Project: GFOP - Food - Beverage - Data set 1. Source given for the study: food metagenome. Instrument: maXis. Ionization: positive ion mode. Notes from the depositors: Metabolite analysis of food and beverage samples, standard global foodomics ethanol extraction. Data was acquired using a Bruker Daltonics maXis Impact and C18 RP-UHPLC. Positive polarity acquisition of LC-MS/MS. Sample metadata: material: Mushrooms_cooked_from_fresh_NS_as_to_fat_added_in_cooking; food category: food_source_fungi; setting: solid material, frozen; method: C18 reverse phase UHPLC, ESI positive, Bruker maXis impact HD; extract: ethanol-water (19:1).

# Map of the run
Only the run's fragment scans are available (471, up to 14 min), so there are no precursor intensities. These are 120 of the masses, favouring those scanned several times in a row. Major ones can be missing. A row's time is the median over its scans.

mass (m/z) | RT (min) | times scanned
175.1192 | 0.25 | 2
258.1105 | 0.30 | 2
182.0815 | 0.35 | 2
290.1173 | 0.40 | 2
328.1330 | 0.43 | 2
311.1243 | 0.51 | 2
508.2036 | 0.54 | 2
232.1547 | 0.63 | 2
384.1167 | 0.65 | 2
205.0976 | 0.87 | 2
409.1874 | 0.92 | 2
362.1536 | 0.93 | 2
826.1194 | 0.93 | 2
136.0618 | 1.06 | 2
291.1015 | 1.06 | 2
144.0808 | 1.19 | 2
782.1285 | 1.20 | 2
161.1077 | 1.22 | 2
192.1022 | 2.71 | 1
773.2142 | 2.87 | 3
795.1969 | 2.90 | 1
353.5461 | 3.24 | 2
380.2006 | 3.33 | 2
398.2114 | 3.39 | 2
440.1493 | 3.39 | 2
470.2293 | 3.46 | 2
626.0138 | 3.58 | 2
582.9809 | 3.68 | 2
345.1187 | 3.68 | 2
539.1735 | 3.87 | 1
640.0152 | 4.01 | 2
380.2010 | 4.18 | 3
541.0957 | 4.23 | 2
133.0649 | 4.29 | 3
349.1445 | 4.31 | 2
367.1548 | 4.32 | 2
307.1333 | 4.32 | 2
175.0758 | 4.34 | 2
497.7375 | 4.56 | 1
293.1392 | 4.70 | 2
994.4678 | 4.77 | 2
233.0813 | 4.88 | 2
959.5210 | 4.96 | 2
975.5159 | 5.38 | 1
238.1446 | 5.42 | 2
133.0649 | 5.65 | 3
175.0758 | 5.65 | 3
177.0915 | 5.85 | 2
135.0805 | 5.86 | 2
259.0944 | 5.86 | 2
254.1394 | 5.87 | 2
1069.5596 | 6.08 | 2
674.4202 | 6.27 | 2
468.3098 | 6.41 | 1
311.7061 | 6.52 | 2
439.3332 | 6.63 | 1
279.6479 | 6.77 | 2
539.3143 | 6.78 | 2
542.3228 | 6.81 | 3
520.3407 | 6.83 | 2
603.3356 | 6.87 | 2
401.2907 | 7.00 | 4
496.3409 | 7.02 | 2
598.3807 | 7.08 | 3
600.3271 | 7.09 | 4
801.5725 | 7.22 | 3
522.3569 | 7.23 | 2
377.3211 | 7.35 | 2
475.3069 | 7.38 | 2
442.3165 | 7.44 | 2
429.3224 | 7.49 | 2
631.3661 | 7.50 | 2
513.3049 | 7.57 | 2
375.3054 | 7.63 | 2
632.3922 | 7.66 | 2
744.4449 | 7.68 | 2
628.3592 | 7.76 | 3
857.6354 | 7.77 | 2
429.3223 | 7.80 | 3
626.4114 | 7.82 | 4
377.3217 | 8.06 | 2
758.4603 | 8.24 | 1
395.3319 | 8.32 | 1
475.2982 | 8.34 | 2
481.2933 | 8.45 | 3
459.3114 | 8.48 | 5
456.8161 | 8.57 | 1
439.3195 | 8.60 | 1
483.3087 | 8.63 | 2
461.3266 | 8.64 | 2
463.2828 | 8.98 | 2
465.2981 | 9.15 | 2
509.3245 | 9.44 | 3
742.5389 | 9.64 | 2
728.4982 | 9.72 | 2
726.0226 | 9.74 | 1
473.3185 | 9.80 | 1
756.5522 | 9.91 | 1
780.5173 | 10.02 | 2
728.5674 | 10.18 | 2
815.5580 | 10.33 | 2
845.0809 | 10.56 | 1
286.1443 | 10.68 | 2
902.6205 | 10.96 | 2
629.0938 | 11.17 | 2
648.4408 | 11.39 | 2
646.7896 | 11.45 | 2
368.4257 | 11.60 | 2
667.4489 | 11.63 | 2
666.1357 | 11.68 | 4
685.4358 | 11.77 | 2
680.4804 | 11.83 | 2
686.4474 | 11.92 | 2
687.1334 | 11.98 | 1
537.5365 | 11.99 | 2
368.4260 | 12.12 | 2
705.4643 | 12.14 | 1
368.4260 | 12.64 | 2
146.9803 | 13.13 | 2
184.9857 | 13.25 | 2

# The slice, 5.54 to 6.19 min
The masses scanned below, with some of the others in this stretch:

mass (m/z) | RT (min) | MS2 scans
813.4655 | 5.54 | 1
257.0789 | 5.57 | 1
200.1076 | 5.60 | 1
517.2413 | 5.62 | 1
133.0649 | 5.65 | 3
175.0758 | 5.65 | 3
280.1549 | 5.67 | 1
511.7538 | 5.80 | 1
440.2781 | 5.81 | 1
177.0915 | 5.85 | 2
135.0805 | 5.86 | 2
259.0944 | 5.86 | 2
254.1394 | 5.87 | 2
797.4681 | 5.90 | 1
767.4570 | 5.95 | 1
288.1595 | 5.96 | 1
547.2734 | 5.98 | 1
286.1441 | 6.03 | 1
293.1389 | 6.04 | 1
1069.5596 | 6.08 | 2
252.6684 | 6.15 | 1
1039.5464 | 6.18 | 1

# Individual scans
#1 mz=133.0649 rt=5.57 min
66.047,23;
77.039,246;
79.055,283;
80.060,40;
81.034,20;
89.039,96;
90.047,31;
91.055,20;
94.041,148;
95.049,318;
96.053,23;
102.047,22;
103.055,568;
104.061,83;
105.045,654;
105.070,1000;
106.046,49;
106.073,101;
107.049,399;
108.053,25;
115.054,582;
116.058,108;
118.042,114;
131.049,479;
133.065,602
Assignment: Composition C9H9O+; not identified further. Confidence 0.99.
Structure candidates for C9H8O [M+H]+, most likely first: 2H-1-Benzopyran, C1=Cc2ccccc2OC1, p=17%; 4-prop-2-ynylphenol, C#CCc1ccc(O)cc1, p=8%; other, p=75%
Fragment ions: 133.065 C9H9O+ (precursor); 118.042 C8H6O+•; 115.054 C9H7+; 107.049 C7H7O+; 105.070 C8H9+; 103.055 C8H7+; 95.049 C6H7O+; 94.041 C6H6O+•; 89.039 C7H5+; 79.055 C6H7+; 77.039 C6H5+

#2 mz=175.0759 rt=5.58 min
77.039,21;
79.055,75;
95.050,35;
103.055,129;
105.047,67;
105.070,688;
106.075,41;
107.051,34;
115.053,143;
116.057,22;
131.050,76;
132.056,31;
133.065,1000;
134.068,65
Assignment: Composition C11H11O2+; not identified further. Confidence 1.00.
Structure candidates for C11H12O3 [M+H-H2O]+, most likely first: [4-[(1S)-1-hydroxyprop-2-enyl]phenyl] acetate, C=CC(O)c1ccc(OC(C)=O)cc1, p=18%; other, p=82%
Fragment ions: 133.065 C9H9O+; 131.050 C9H7O+; 115.053 C9H7+; 105.070 C8H9+; 103.055 C8H7+; 79.055 C6H7+

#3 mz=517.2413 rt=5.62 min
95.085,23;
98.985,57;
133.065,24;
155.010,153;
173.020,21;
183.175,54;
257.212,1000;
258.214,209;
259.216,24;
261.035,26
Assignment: A weak lead: LPI 12:0, C21H41O12P, [M+H]+. Confidence 0.67.
Fragment ions: 257.212 C15H29O3+; 183.175 C12H23O+; 155.010 C3H8O5P+; 98.985 H4O4P+

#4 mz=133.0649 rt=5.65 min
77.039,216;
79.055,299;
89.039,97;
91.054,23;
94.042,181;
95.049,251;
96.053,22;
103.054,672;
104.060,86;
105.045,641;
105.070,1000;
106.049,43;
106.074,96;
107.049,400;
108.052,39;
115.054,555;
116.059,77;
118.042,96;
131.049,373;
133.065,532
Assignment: Composition C9H9O+; not identified further. Confidence 0.99.
Fragment ions: 133.065 C9H9O+ (precursor); 115.054 C9H7+; 107.049 C7H7O+; 105.070 C8H9+; 103.054 C8H7+; 95.049 C6H7O+; 94.042 C6H6O+•; 89.039 C7H5+; 79.055 C6H7+; 77.039 C6H5+

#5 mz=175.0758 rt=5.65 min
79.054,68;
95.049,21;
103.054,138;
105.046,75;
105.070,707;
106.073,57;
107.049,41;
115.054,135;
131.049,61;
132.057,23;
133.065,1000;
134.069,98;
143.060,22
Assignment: Composition C11H11O2+; not identified further. Confidence 1.00.
Fragment ions: 133.065 C9H9O+; 131.049 C9H7O+; 115.054 C9H7+; 107.049 C7H7O+; 105.070 C8H9+; 103.054 C8H7+; 79.054 C6H7+

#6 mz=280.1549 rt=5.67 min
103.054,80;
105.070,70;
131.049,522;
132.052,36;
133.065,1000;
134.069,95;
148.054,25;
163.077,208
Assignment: Ion C15H22NO4+, likely [M+NH4]+ of C15H18O4; structure open. Confidence 0.81.
Structure candidates for C15H18O4 [M+NH4]+, most likely first: CC=C(C)C(=O)OCC=Cc1ccc(OC)c(O)c1 (in silico), p=5%; COc1ccc(C=CCOC(=O)C=C(C)C)cc1O, p=4%; CC=C(C)C(=O)OCC=Cc1ccc(O)c(OC)c1, p=3%; other, p=88%
Fragment ions: 133.065 C9H9O+; 131.049 C9H7O+; 105.070 C8H9+; 103.054 C8H7+

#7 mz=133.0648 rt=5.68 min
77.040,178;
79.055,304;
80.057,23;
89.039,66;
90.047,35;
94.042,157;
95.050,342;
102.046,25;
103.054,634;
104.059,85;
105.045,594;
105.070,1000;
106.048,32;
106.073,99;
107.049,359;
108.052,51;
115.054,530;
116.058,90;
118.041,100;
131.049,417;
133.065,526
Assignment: Composition C9H9O+; not identified further. Confidence 0.99.
Structure candidates for C9H8O [M+H]+, most likely first: 2H-1-Benzopyran, C1=Cc2ccccc2OC1, p=17%; 4-prop-2-ynylphenol, C#CCc1ccc(O)cc1, p=8%; other, p=75%
Fragment ions: 133.065 C9H9O+ (precursor); 118.041 C8H6O+•; 115.054 C9H7+; 107.049 C7H7O+; 105.070 C8H9+; 103.054 C8H7+; 95.050 C6H7O+; 94.042 C6H6O+•; 89.039 C7H5+; 79.055 C6H7+

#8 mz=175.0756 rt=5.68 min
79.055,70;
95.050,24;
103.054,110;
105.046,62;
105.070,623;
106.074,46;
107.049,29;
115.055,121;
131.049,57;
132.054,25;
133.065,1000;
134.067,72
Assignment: Composition C11H11O2+; not identified further. Confidence 1.00.
Fragment ions: 133.065 C9H9O+; 131.049 C9H7O+; 115.055 C9H7+; 105.070 C8H9+; 103.054 C8H7+; 79.055 C6H7+

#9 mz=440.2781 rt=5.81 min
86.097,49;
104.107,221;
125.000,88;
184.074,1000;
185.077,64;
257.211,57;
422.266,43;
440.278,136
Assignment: LPC 12:0, C20H42NO7P, [M+H]+; lysophosphatidylcholine by its class-specific fragments. The spectrum gives chain length, not branching or attachment site.
Fragment ions: 440.278 C20H43NO7P+ (precursor); 422.266 C20H41NO6P+; 257.211 C15H29O3+; 184.074 C5H15NO4P+; 125.000 C2H6O4P+; 104.107 C5H14NO+; 86.097 C5H12N+

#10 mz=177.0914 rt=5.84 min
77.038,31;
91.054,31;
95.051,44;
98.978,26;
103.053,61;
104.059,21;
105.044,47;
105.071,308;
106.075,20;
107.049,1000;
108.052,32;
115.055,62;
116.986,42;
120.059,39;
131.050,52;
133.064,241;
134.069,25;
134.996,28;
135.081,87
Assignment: Composition C11H13O2+; not identified further. Confidence 1.00.
Fragment ions: 135.081 C9H11O+; 133.064 C9H9O+; 131.050 C9H7O+; 115.055 C9H7+; 107.049 C7H7O+; 105.071 C8H9+

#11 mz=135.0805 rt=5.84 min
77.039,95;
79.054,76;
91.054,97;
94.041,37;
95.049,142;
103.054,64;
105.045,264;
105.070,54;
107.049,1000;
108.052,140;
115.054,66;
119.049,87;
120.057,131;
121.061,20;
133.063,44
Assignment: Composition C9H11O+; not identified further. Confidence 0.98.
Structure candidates for C9H10O [M+H]+, most likely first: anol, CC=Cc1ccc(O)cc1, p=33%; 2-allylphenol, C=CCc1ccccc1O, p=3%; other, p=64%
Fragment ions: 120.057 C8H8O+•; 119.049 C8H7O+; 107.049 C7H7O+; 105.070 C8H9+; 103.054 C8H7+; 95.049 C6H7O+; 91.054 C7H7+; 79.054 C6H7+; 77.039 C6H5+

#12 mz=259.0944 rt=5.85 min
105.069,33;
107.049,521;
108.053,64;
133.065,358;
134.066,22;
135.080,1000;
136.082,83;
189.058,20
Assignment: Ion C13H16NaO4+, likely [M+Na]+ of C13H16O4; structure open. This ion alone may not settle the call. Confidence 0.81.
Fragment ions: 135.080 C9H11O+; 133.065 C9H9O+; 107.049 C7H7O+

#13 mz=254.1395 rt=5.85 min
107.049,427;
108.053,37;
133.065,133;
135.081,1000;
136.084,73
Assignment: Elutes with scan 12, and together they fit one molecule, C13H16O4, as [M+Na]+ there and [M+NH4]+ here. The ion is then C13H20NO4+.
Structure candidates for C13H16O4 [M+NH4]+, most likely first: Dihydrogalangal acetate, CCC(OC(C)=O)c1ccc(OC(C)=O)cc1, p=16%; other, p=84%
Fragment ions: 135.081 C9H11O+; 133.065 C9H9O+; 107.049 C7H7O+

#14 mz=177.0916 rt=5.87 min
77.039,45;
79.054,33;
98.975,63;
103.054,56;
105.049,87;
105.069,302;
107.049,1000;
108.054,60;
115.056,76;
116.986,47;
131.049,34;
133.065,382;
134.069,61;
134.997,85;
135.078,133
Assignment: Composition C11H13O2+; not identified further. Confidence 1.00.
Fragment ions: 133.065 C9H9O+; 107.049 C7H7O+; 105.069 C8H9+; 103.054 C8H7+; 77.039 C6H5+

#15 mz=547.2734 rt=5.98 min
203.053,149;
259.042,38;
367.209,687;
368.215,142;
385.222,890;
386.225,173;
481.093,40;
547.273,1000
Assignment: Best ion formula, uncertain: C24H44NaO12+. Confidence 0.84.
Structure candidates for C24H44O12 [M+Na]+, most likely first: CCCCCCCCCCCC(=O)OCC1OC(OC2(CO)OC(CO)C(O)C2O)C(O)C(O)C1O, p=38%; CCCCCCCCCCCC(=O)OC1C(O)C(CO)OC1(CO)OC1OC(CO)C(O)C(O)C1O, p=8%; CCCCCCCCCCCC(=O)OC1C(O)C(CO)OC(OC2(CO)OC(CO)C(O)C2O)C1O, p=7%; beta-Fructofuranosyl 4-O-dodecanoyl-glucopyranoside, CCCCCCCCCCCC(=O)OC1C(CO)OC(OC2(CO)OC(CO)C(O)C2O)C(O)C1O, p=5%; other, p=42%
Fragment ions: 547.273 C24H44NaO12+ (precursor); 367.209 C18H32NaO6+; 259.042 C8H12NaO8+; 203.053 C6H12NaO6+

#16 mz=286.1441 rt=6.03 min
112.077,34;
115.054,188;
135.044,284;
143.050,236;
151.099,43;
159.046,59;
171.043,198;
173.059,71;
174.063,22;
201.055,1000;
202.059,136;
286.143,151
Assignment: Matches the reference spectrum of Piperine. Formula C17H19NO3, ion [M+H]+, structure O=C(C=CC=Cc1ccc2c(c1)OCO2)N1CCCCC1. Regioisomers cannot be ruled out by MS2. Belongs to Alkaloids and derivatives.
Fragment ions: 286.143 C17H20NO3+ (precursor); 201.055 C12H9O3+; 173.059 C11H9O2+; 143.050 C10H7O+; 135.044 C8H7O2+; 115.054 C9H7+

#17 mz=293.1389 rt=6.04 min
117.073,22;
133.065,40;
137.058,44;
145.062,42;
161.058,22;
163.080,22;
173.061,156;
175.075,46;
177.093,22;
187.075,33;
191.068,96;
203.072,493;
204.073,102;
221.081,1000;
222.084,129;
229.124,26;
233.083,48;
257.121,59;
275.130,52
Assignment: Best ion formula, uncertain: C16H21O5+. This ion alone may not settle the call. Confidence 0.53.
Fragment ions: 221.081 C12H13O4+; 175.075 C11H11O2+; 173.061 C11H9O2+; 133.065 C9H9O+

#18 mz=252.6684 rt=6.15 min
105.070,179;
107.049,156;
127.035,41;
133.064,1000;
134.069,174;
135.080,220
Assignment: No confident formula. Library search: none.

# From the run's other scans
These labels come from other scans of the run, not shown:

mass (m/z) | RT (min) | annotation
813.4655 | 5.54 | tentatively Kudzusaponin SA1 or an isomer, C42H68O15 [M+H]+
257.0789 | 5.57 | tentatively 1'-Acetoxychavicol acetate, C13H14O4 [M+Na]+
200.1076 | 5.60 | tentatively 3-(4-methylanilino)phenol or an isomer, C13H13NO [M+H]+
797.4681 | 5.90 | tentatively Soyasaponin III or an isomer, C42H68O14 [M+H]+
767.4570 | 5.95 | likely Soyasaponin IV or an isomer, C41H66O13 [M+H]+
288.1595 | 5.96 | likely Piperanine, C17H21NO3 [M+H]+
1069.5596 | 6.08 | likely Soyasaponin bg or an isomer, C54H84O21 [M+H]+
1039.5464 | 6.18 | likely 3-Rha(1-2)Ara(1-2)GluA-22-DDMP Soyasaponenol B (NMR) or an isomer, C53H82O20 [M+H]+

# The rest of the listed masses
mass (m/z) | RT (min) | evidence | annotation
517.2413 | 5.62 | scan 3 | tentatively LPI 12:0, C21H41O12P [M+H]+, often an added standard
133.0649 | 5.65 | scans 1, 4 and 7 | C9H9O+
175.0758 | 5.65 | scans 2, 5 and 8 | C11H11O2+
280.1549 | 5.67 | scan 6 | probably C15H18O4 [M+NH4]+
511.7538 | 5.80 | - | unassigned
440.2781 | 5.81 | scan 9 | LPC 12:0, C20H42NO7P [M+H]+
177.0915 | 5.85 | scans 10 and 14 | C11H13O2+
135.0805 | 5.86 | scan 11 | C9H11O+
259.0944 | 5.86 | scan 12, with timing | probably [M+Na]+ of the molecule that gives 254.1394 (C13H16O4)
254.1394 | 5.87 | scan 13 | probably C13H16O4 [M+NH4]+
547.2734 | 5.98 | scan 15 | tentatively C24H44NaO12+
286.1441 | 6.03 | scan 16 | putatively Piperine, C17H19NO3 [M+H]+
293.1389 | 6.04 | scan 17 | tentatively C16H21O5+
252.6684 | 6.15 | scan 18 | unassigned

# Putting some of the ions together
- At 5.87 min, 2 masses probably come from one molecule, C13H16O4: 254.1394 [M+NH4]+ and 259.0944 [M+Na]+.